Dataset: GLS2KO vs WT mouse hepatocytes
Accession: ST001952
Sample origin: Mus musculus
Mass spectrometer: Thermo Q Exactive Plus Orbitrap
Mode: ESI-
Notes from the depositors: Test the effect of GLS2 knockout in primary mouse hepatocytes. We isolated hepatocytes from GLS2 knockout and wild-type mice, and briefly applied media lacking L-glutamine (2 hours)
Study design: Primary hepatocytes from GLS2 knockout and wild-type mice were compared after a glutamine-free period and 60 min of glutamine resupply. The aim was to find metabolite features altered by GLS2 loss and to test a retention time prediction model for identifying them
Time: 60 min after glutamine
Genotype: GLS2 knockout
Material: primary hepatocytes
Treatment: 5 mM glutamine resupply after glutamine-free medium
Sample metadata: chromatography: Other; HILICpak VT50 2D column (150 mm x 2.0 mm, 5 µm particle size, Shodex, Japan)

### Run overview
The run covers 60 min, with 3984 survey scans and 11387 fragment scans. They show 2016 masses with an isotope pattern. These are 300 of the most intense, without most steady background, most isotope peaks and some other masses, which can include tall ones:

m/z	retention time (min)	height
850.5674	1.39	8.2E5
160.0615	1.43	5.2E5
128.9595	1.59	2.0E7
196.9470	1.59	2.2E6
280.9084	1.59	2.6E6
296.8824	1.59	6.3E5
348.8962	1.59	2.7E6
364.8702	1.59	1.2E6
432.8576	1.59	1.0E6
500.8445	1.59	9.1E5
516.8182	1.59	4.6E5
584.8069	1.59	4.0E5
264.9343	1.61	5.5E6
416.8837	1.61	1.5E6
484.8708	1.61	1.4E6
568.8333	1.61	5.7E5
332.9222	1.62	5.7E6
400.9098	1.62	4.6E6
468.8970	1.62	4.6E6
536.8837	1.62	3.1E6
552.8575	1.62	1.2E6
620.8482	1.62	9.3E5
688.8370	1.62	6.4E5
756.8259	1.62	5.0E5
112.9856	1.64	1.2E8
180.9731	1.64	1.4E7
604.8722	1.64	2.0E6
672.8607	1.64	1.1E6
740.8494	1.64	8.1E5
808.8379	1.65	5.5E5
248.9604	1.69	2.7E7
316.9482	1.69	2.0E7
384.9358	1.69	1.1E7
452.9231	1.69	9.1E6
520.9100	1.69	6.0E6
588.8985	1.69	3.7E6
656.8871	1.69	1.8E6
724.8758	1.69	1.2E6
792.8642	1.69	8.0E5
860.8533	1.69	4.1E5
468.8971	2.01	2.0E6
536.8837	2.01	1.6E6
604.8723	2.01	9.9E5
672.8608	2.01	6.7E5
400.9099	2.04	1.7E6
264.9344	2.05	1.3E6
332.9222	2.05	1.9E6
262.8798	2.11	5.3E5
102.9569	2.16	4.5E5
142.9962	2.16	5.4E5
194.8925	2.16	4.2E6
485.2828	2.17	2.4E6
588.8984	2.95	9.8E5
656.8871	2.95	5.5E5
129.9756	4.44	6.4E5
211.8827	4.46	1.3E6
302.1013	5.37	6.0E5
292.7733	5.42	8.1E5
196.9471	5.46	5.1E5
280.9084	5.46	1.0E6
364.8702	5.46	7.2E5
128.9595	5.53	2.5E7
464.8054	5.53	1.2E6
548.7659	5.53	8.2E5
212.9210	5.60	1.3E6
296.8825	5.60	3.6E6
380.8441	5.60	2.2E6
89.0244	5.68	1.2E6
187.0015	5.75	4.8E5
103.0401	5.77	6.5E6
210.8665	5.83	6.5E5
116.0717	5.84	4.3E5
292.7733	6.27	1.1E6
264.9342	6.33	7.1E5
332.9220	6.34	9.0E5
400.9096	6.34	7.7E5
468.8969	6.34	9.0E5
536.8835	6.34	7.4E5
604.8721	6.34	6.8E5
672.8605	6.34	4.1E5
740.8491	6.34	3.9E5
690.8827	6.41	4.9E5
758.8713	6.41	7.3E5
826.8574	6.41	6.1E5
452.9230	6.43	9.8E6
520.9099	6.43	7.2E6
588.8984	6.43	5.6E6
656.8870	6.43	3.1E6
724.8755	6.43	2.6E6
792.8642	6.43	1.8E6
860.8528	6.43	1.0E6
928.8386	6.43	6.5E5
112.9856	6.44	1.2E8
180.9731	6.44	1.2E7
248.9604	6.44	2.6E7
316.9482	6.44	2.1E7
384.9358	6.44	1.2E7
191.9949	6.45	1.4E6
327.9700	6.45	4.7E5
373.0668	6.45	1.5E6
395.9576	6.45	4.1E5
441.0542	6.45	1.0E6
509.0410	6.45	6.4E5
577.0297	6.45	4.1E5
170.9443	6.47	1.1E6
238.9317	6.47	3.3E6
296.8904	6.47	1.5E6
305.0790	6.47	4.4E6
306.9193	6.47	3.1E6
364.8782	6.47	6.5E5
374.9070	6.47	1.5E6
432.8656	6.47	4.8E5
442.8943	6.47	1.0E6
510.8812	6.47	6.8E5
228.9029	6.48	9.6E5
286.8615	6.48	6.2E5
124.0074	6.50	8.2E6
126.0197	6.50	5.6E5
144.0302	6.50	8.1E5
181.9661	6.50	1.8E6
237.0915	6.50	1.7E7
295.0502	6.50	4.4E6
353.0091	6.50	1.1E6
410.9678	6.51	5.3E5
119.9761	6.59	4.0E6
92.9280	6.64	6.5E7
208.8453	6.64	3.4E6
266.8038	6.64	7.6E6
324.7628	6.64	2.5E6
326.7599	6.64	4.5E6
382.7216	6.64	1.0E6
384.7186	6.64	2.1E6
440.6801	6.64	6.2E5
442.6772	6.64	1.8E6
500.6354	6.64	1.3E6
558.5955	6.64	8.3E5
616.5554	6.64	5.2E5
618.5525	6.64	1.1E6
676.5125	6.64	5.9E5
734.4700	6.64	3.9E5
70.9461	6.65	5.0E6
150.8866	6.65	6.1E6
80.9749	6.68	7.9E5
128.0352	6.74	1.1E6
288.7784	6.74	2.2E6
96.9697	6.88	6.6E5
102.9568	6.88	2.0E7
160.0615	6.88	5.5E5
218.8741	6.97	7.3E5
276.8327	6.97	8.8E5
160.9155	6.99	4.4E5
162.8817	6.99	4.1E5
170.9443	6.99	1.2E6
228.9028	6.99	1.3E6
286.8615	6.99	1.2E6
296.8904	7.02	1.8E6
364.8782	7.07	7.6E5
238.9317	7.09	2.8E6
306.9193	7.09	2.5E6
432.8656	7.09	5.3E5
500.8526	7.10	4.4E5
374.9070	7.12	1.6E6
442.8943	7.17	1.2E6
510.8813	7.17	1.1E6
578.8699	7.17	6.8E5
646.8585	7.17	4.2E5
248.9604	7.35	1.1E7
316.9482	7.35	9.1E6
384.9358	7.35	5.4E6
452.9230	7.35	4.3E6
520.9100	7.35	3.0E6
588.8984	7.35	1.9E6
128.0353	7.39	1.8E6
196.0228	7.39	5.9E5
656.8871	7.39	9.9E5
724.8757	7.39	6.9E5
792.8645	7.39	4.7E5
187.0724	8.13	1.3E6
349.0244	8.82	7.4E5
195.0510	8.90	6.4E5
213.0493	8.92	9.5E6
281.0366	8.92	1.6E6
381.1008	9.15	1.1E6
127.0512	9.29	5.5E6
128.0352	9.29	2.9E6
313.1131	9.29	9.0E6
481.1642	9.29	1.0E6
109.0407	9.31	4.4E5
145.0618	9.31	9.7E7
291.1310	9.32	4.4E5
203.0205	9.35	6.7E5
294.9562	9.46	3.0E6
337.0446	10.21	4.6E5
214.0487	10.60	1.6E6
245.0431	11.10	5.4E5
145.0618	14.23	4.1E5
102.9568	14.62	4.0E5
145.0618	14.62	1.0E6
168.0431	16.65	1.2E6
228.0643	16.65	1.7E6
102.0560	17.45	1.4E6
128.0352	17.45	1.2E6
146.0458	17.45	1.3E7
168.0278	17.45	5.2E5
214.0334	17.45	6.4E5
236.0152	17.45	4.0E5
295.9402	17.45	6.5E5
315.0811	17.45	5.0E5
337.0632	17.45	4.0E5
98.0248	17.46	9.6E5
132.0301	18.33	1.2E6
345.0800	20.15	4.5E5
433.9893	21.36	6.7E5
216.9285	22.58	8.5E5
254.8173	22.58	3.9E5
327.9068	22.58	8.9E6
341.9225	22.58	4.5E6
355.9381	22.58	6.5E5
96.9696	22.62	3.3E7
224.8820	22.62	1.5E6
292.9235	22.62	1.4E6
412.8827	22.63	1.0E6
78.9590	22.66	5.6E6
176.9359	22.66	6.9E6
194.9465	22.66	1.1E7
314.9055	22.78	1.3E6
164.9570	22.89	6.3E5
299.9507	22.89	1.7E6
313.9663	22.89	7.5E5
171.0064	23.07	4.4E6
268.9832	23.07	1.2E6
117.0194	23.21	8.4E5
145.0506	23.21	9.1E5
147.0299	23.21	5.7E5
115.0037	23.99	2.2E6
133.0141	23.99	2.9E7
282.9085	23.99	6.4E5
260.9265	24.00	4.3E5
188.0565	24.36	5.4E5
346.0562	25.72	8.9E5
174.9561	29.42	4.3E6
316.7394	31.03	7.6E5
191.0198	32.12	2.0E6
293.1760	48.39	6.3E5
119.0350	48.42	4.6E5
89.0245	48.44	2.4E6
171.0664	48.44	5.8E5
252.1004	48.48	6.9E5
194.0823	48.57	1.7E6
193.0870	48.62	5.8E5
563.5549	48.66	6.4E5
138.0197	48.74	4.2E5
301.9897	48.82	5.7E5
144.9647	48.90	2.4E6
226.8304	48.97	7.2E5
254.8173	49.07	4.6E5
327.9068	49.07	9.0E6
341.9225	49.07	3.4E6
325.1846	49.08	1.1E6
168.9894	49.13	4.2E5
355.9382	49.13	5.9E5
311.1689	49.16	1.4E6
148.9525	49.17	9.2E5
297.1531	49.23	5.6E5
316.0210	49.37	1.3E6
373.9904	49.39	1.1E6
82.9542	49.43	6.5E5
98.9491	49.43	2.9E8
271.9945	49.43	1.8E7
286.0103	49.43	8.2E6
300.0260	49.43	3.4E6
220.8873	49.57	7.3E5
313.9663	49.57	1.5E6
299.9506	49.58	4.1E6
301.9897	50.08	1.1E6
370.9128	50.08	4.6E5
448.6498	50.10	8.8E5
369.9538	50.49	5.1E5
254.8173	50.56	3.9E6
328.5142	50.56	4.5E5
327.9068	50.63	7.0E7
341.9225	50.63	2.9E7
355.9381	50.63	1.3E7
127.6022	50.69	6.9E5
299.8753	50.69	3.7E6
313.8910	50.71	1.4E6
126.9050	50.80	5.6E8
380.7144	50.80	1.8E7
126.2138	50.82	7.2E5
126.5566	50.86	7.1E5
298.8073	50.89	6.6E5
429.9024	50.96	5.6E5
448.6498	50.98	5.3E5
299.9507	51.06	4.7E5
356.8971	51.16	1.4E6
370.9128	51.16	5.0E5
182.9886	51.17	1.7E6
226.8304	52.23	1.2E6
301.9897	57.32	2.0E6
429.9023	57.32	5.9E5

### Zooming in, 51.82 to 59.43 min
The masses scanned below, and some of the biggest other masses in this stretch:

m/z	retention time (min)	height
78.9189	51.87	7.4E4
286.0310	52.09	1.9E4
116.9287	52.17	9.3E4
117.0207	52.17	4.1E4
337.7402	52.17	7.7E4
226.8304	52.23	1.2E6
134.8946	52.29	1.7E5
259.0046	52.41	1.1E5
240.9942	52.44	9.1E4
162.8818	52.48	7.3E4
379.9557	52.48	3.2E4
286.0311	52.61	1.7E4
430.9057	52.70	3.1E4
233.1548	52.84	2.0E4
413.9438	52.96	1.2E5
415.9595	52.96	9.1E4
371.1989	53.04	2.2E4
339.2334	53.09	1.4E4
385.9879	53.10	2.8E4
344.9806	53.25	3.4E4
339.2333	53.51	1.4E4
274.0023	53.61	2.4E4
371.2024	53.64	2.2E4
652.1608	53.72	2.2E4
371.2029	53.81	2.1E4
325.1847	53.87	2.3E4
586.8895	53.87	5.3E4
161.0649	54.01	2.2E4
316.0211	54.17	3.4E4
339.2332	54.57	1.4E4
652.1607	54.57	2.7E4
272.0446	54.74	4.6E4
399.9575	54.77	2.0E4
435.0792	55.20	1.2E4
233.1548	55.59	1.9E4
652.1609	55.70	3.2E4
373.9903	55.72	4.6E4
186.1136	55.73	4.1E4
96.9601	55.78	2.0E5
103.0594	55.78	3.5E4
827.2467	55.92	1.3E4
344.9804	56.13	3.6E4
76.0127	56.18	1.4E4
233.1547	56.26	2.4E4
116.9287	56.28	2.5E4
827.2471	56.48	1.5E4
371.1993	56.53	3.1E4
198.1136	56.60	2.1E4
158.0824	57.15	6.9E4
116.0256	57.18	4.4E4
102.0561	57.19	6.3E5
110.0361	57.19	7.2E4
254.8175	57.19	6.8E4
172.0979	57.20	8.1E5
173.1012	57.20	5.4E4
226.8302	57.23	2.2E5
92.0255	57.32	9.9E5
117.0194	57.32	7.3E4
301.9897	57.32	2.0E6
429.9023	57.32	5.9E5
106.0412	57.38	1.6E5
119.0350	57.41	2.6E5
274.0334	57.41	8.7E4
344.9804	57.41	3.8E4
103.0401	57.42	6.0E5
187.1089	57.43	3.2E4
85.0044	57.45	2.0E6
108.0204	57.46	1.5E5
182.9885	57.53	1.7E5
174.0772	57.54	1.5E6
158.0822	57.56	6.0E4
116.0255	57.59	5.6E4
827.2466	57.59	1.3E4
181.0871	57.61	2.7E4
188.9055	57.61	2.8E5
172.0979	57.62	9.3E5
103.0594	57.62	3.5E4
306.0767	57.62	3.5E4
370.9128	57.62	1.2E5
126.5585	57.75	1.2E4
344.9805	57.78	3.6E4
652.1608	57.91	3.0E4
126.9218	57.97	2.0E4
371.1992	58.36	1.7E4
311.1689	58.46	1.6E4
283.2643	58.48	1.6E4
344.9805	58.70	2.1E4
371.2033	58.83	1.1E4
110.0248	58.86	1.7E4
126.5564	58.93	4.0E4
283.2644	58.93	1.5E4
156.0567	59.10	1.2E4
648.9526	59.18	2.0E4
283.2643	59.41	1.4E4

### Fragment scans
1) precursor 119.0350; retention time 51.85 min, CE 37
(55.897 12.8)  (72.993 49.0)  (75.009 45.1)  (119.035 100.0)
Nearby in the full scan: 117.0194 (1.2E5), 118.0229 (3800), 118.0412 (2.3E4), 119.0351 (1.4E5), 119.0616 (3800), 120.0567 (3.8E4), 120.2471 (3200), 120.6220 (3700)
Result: The ion is C4H7O4-.
Peak formulas, by exact mass:
119.035 = C4H7O4- (precursor)
75.009 = C2H3O3- loss of C2H4O
72.993 = C2HO3- loss of C2H6O

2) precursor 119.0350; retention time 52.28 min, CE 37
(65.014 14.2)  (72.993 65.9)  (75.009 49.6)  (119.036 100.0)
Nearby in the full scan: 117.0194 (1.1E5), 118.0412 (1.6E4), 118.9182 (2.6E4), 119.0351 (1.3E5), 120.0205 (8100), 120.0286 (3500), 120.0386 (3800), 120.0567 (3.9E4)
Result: The ion is C4H7O4-.
Peak formulas, by exact mass:
119.036 = C4H7O4- (precursor)
75.009 = C2H3O3- loss of C2H4O
72.993 = C2HO3- loss of C2H6O

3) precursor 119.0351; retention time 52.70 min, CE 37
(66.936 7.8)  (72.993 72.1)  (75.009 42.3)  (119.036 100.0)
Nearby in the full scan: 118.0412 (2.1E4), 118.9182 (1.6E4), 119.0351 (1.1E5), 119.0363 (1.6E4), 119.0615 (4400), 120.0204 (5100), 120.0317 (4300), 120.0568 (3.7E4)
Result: The ion is C4H7O4-.
Peak formulas, by exact mass:
119.036 = C4H7O4- (precursor)
75.009 = C2H3O3- loss of C2H4O
72.993 = C2HO3- loss of C2H6O

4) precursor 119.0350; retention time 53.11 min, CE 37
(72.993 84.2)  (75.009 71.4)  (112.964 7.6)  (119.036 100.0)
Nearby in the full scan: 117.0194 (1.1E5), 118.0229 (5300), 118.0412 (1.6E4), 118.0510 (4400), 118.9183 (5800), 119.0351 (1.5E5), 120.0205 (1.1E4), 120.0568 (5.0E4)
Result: The ion is C4H7O4-.
Peak formulas, by exact mass:
119.036 = C4H7O4- (precursor)
75.009 = C2H3O3- loss of C2H4O
72.993 = C2HO3- loss of C2H6O

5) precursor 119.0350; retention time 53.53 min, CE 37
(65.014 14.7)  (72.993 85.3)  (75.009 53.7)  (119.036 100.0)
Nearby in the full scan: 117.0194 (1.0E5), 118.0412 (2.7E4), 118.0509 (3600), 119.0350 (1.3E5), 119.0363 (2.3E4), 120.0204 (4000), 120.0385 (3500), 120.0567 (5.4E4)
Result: The ion is C4H7O4-.
Peak formulas, by exact mass:
119.036 = C4H7O4- (precursor)
75.009 = C2H3O3- loss of C2H4O
72.993 = C2HO3- loss of C2H6O

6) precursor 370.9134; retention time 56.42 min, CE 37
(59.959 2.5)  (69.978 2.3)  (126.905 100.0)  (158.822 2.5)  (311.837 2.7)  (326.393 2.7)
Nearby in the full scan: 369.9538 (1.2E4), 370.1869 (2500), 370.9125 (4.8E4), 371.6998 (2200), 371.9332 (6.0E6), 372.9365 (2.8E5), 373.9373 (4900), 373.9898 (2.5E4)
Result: Reads as inorganic or metal-containing ion.

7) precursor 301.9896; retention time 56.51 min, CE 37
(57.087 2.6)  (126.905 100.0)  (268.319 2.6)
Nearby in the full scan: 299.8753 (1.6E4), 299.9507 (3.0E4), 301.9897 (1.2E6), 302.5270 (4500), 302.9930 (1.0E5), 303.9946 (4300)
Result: Reads as inorganic or metal-containing ion.

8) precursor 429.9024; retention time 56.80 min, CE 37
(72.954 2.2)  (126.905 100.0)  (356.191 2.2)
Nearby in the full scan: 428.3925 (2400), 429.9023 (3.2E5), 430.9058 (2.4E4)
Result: Reads as inorganic or metal-containing ion.

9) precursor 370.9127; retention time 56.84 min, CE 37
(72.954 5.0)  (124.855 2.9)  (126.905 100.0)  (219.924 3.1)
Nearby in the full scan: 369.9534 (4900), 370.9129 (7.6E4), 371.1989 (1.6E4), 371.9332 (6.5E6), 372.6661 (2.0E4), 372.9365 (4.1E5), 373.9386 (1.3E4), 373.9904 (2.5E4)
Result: Reads as inorganic or metal-containing ion.

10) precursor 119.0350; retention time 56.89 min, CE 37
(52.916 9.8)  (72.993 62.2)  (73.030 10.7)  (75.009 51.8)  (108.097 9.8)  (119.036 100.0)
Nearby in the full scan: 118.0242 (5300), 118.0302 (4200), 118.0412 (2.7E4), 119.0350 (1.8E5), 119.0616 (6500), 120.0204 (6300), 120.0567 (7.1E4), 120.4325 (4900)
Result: The ion is C4H7O4-. Likely class: Organooxygen compounds.
Peak formulas, by exact mass:
119.036 = C4H7O4- (precursor)
75.009 = C2H3O3- loss of C2H4O
73.030 = C3H5O2- loss of CH2O2
72.993 = C2HO3- loss of C2H6O

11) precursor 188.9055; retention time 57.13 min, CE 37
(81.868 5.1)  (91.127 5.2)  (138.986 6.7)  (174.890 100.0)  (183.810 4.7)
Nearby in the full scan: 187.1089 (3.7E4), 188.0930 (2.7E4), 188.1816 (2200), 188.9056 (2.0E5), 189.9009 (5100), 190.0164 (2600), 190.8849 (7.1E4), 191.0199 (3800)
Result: Reads as inorganic or metal-containing ion.

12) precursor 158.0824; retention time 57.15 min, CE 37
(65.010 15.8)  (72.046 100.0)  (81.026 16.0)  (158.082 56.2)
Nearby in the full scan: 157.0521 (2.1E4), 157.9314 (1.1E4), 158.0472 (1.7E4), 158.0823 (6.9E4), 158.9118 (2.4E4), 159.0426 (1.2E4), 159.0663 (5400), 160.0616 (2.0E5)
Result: Likely formula C7H13NO3 ([M-H]-, ion C7H12NO3-).
Peak formulas, by exact mass:
158.082 = C7H12NO3- (precursor)
72.046 = C3H6NO- loss of C4H6O2

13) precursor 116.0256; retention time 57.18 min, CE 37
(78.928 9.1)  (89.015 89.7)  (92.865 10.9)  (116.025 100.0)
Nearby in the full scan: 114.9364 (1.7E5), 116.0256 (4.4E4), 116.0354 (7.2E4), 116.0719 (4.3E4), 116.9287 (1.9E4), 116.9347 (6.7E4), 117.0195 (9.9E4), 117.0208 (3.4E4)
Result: Likely formula C6H3N3 ([M-H]-, ion C6H2N3-). The spectrum may be mixed.

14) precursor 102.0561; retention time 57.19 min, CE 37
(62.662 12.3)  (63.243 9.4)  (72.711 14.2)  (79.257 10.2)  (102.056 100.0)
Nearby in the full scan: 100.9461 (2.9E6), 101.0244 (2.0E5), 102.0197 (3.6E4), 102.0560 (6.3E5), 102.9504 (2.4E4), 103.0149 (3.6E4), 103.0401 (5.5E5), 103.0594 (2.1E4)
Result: Best ion formula, uncertain: C4H8NO2-. Possibly formed in the source.

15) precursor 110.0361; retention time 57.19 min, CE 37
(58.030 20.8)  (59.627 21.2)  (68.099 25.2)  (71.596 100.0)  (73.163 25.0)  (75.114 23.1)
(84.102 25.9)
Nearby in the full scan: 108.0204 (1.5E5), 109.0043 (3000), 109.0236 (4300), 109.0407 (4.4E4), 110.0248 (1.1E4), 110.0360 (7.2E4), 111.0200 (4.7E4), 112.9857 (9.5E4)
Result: Best ion formula, uncertain: C4H4N3O-. Some main peaks are unassigned, so the spectrum may be mixed.

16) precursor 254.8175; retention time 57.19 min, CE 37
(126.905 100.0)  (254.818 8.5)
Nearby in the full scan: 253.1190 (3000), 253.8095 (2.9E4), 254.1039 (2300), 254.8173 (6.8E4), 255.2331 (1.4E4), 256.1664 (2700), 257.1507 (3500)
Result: Reads as inorganic or metal-containing ion.

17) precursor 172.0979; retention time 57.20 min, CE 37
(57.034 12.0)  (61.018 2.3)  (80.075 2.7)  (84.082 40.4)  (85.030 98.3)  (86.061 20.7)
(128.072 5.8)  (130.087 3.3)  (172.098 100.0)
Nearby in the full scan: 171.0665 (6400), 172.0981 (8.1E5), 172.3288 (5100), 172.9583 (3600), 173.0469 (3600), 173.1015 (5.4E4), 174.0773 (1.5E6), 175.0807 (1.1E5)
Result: The ion is C8H14NO3-.
Peak formulas, by exact mass:
172.098 = C8H14NO3- (precursor)
128.072 = C6H10NO2- loss of C2H4O
86.061 = C4H8NO- loss of C4H6O2
85.030 = C4H5O2- loss of C4H9NO
84.082 = C5H10N- loss of C3H4O3
57.034 = C3H5O-

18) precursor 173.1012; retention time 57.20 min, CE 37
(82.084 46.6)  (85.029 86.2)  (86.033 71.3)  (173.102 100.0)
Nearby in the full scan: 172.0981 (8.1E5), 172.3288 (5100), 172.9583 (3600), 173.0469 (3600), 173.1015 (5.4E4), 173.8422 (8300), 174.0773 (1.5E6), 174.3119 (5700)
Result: The ion is C8H14NO3-. What was isolated is the M+1 isotope of that ion.

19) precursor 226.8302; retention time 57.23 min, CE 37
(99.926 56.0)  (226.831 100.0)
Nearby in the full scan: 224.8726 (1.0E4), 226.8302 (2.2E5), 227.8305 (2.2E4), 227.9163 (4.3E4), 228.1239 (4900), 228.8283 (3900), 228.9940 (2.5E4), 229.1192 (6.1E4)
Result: Reads as inorganic or metal-containing ion.

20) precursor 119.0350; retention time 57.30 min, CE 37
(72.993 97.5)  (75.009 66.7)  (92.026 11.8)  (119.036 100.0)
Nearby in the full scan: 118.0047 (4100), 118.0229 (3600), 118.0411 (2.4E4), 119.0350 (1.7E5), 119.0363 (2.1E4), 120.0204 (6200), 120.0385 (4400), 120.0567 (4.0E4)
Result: The ion is C4H7O4-.
Peak formulas, by exact mass:
119.036 = C4H7O4- (precursor)
75.009 = C2H3O3- loss of C2H4O
72.993 = C2HO3- loss of C2H6O

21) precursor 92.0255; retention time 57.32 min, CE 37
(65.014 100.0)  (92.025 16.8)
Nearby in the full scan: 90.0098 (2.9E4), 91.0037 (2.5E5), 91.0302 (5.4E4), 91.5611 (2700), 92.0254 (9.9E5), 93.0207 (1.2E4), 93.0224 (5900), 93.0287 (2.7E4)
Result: Likely formula C4H3N3 ([M-H]-, ion C4H2N3-). Likely class: Organonitrogen compounds.
Chance of each structure for C4H3N3 [M-H]-:
2-(aminomethylidene)propanedinitrile, N#CC(C#N)=CN: 0.47
2-aminobut-2-enedinitrile, N#CC=C(N)C#N: 0.05
1H-pyrazole-4-carbonitrile, N#Cc1cn[nH]c1: 0.04
not listed: 0.44
Peak formulas, by exact mass:
92.025 = C4H2N3- (precursor)
65.014 = C3HN2- loss of HCN

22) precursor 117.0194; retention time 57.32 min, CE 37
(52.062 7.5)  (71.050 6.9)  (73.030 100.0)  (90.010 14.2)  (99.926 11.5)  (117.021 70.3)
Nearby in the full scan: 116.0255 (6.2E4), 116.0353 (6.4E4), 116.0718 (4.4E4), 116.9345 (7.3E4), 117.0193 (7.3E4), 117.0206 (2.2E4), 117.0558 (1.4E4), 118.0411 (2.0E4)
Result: The ion is C4H5O4-.
Peak formulas, by exact mass:
73.030 = C3H5O2- loss of CO2

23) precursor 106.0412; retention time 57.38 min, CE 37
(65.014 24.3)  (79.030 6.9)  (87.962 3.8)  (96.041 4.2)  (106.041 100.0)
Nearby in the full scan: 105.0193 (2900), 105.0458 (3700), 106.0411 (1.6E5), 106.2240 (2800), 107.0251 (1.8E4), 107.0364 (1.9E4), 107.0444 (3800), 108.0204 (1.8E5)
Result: The ion is C5H4N3-.
Peak formulas, by exact mass:
106.041 = C5H4N3- (precursor)
79.030 = C4H3N2- loss of HCN
65.014 = C3HN2- loss of C2H3N

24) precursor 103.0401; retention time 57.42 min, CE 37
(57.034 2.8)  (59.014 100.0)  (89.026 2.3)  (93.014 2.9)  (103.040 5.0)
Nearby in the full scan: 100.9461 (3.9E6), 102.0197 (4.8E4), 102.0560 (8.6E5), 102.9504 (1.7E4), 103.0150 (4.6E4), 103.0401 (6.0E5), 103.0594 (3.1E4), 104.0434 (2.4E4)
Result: The ion is C4H7O3-.
Peak formulas, by exact mass:
103.040 = C4H7O3- (precursor)
59.014 = C2H3O2- loss of C2H4O

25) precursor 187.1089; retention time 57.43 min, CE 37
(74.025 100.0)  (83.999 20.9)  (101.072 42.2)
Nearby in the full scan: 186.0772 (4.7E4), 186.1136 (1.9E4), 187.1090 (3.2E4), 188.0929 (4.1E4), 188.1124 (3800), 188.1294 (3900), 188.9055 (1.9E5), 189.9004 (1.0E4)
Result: Likely formula C8H16N2O3 ([M-H]-, ion C8H15N2O3-). Likely class: Carboxylic acids and derivatives.
Chance of each structure for C8H16N2O3 [M-H]-:
CCCNC(C)C(=O)NCC(=O)O (in silico): 0.10
CN(C)CCCC(=O)NCC(=O)O (in silico): 0.04
not listed: 0.86
Peak formulas, by exact mass:
101.072 = C4H9N2O- loss of C4H6O2
74.025 = C2H4NO2-

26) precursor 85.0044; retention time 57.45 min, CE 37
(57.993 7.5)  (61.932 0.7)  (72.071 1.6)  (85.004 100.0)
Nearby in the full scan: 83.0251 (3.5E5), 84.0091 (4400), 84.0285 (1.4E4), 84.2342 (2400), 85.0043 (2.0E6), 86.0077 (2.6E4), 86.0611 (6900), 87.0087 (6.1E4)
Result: Likely formula C2H2N2O2 ([M-H]-, ion C2HN2O2-).
Chance of each structure for C2H2N2O2 [M-H]-:
1-cyano-N-hydroxyformamide, N#CC(=O)NO: 0.28
not listed: 0.72
Peak formulas, by exact mass:
85.004 = C2HN2O2- (precursor)
57.993 = CNO2- loss of HCN

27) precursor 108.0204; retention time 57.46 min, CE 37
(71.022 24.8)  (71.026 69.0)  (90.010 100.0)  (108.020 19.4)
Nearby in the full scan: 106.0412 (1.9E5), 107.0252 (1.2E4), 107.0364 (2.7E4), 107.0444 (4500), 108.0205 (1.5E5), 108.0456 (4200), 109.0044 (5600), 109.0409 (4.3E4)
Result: Likely formula C4H3N3O ([M-H]-, ion C4H2N3O-).
Peak formulas, by exact mass:
108.020 = C4H2N3O- (precursor)
90.010 = C4N3- loss of H2O

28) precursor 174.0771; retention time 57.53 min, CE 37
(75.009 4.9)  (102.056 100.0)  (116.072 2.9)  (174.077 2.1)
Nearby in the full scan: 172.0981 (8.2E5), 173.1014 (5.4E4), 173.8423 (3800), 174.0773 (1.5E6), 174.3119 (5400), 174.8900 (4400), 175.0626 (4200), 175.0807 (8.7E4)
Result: Likely formula C7H13NO4 ([M-H]-, ion C7H12NO4-). Likely class: Carboxylic acids and derivatives.
Peak formulas, by exact mass:
174.077 = C7H12NO4- (precursor)
102.056 = C4H8NO2- loss of C3H4O2
75.009 = C2H3O3- loss of C5H9NO

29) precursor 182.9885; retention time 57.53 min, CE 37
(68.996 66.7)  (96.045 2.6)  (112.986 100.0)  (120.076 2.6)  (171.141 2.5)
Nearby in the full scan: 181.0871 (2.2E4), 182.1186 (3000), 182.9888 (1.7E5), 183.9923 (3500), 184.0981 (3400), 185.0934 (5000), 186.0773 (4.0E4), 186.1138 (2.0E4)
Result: The ion is C3HF6O2-.
Peak formulas, by exact mass:
112.986 = C2F3O2- loss of CHF3
68.996 = CF3-

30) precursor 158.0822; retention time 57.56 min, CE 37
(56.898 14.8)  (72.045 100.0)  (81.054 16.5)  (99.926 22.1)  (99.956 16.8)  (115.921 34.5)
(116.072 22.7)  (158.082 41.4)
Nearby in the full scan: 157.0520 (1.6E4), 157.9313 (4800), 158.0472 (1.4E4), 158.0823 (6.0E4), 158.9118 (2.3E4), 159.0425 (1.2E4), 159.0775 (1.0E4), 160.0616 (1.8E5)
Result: Likely formula C7H13NO3 ([M-H]-, ion C7H12NO3-).
Peak formulas, by exact mass:
158.082 = C7H12NO3- (precursor)
116.072 = C5H10NO2- loss of C2H2O
72.045 = C3H6NO- loss of C4H6O2

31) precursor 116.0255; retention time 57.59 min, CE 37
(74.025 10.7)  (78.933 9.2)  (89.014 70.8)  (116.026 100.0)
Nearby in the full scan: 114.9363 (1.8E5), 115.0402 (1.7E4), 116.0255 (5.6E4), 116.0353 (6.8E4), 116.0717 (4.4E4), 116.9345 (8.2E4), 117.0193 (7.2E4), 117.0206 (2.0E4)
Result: Likely formula C6H3N3 ([M-H]-, ion C6H2N3-).

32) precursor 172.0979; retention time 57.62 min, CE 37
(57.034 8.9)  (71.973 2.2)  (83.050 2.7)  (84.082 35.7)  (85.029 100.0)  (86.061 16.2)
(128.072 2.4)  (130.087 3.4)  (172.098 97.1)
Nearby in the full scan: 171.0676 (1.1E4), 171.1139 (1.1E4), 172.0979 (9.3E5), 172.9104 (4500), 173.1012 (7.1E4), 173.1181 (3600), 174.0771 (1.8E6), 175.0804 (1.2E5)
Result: Likely formula C8H15NO3 ([M-H]-, ion C8H14NO3-).
Chance of each structure for C8H15NO3 [M-H]-:
CC(C)(C(=O)O)N1CCOCC1: 0.33
not listed: 0.67
Peak formulas, by exact mass:
172.098 = C8H14NO3- (precursor)
86.061 = C4H8NO- loss of C4H6O2
85.029 = C4H5O2- loss of C4H9NO
84.082 = C5H10N- loss of C3H4O3
57.034 = C3H5O-

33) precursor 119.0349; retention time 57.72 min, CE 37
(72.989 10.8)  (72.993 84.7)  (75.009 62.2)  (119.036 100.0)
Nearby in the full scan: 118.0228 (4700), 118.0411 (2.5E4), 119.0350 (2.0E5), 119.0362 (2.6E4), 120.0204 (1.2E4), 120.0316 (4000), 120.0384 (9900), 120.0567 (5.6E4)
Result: The ion is C4H7O4-.
Peak formulas, by exact mass:
119.036 = C4H7O4- (precursor)
75.009 = C2H3O3- loss of C2H4O
72.993 = C2HO3- loss of C2H6O

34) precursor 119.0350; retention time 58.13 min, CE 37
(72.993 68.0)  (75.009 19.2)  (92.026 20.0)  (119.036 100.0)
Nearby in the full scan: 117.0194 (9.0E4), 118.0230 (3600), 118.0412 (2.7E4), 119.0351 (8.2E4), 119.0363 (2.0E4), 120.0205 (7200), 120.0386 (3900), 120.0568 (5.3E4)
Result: The ion is C4H7O4-.
Peak formulas, by exact mass:
119.036 = C4H7O4- (precursor)
75.009 = C2H3O3- loss of C2H4O
72.993 = C2HO3- loss of C2H6O

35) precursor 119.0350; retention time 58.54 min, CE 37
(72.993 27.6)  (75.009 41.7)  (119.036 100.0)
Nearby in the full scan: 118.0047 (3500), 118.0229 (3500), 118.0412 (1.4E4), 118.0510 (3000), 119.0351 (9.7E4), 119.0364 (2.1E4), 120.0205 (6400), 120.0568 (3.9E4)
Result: The ion is C4H7O4-.
Peak formulas, by exact mass:
119.036 = C4H7O4- (precursor)
75.009 = C2H3O3- loss of C2H4O
72.993 = C2HO3- loss of C2H6O

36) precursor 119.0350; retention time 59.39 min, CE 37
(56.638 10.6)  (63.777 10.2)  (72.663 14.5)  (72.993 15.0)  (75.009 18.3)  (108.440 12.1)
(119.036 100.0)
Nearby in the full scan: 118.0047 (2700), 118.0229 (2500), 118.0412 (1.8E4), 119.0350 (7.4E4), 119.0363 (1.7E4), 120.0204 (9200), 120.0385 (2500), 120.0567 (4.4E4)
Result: The ion is C4H7O4-.

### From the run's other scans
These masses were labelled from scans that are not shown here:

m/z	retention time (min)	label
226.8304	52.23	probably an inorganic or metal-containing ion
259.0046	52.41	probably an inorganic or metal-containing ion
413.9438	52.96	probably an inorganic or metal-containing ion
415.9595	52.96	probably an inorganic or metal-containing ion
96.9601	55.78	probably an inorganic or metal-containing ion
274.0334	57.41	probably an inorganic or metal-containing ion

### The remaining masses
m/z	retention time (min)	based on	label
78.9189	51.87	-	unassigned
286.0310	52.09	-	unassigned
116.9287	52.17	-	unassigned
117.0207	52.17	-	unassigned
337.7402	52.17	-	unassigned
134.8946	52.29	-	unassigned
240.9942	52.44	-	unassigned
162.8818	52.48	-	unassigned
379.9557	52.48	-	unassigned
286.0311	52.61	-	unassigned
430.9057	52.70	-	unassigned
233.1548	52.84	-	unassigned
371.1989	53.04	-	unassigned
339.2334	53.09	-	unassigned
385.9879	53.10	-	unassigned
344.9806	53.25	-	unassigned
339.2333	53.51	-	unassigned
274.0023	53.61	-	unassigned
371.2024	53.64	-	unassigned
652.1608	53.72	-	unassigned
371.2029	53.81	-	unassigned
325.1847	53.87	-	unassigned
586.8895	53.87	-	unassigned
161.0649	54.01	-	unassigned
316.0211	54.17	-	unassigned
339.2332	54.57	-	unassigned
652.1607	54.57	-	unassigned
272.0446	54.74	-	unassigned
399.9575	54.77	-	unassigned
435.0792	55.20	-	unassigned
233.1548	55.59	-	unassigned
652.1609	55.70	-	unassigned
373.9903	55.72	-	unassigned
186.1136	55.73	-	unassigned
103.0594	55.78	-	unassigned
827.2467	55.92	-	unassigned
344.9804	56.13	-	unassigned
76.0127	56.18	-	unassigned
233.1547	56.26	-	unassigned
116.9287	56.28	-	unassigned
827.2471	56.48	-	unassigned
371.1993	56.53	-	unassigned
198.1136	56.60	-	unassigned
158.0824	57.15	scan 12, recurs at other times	probably C7H13NO3 [M-H]- (perhaps background, or a peak's tail)
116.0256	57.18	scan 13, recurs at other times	probably C6H3N3 [M-H]- (the spectrum may be mixed) (perhaps background, or a peak's tail)
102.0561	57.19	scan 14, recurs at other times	tentatively C4H8NO2- (perhaps background, or a peak's tail)
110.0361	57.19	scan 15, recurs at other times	tentatively C4H4N3O- (the spectrum may be mixed) (perhaps background, or a peak's tail)
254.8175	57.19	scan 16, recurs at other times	probably an inorganic or metal-containing ion (perhaps background, or a peak's tail)
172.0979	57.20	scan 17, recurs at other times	C8H14NO3- (perhaps background, or a peak's tail)
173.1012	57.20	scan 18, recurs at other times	perhaps an isotope peak of C8H14NO3- (perhaps background, or a peak's tail)
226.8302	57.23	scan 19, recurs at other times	probably an inorganic or metal-containing ion (perhaps background, or a peak's tail)
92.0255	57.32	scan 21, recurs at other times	probably C4H3N3 [M-H]- (perhaps background, or a peak's tail)
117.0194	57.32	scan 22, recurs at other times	C4H5O4- (perhaps background, or a peak's tail)
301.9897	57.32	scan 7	probably an inorganic or metal-containing ion
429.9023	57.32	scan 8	probably an inorganic or metal-containing ion
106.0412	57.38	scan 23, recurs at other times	C5H4N3- (perhaps background, or a peak's tail)
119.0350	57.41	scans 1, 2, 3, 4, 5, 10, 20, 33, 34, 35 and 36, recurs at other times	C4H7O4- (perhaps background, or a peak's tail)
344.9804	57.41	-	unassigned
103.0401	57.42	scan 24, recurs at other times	C4H7O3- (perhaps background, or a peak's tail)
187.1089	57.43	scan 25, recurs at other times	probably C8H16N2O3 [M-H]- (perhaps background, or a peak's tail)
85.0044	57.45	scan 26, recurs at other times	probably C2H2N2O2 [M-H]- (perhaps background, or a peak's tail)
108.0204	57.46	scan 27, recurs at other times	probably C4H3N3O [M-H]- (perhaps background, or a peak's tail)
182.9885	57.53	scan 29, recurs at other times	C3HF6O2- (perhaps background, or a peak's tail)
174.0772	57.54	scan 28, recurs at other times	probably C7H13NO4 [M-H]- (perhaps background, or a peak's tail)
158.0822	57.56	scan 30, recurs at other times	probably C7H13NO3 [M-H]- (perhaps background, or a peak's tail)
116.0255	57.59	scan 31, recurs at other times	probably C6H3N3 [M-H]- (perhaps background, or a peak's tail)
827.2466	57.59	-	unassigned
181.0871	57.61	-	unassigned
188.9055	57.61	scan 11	probably an inorganic or metal-containing ion
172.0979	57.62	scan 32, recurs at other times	probably C8H15NO3 [M-H]- (perhaps background, or a peak's tail)
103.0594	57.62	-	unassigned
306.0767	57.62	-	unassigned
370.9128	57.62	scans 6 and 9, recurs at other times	probably an inorganic or metal-containing ion (perhaps background, or a peak's tail)
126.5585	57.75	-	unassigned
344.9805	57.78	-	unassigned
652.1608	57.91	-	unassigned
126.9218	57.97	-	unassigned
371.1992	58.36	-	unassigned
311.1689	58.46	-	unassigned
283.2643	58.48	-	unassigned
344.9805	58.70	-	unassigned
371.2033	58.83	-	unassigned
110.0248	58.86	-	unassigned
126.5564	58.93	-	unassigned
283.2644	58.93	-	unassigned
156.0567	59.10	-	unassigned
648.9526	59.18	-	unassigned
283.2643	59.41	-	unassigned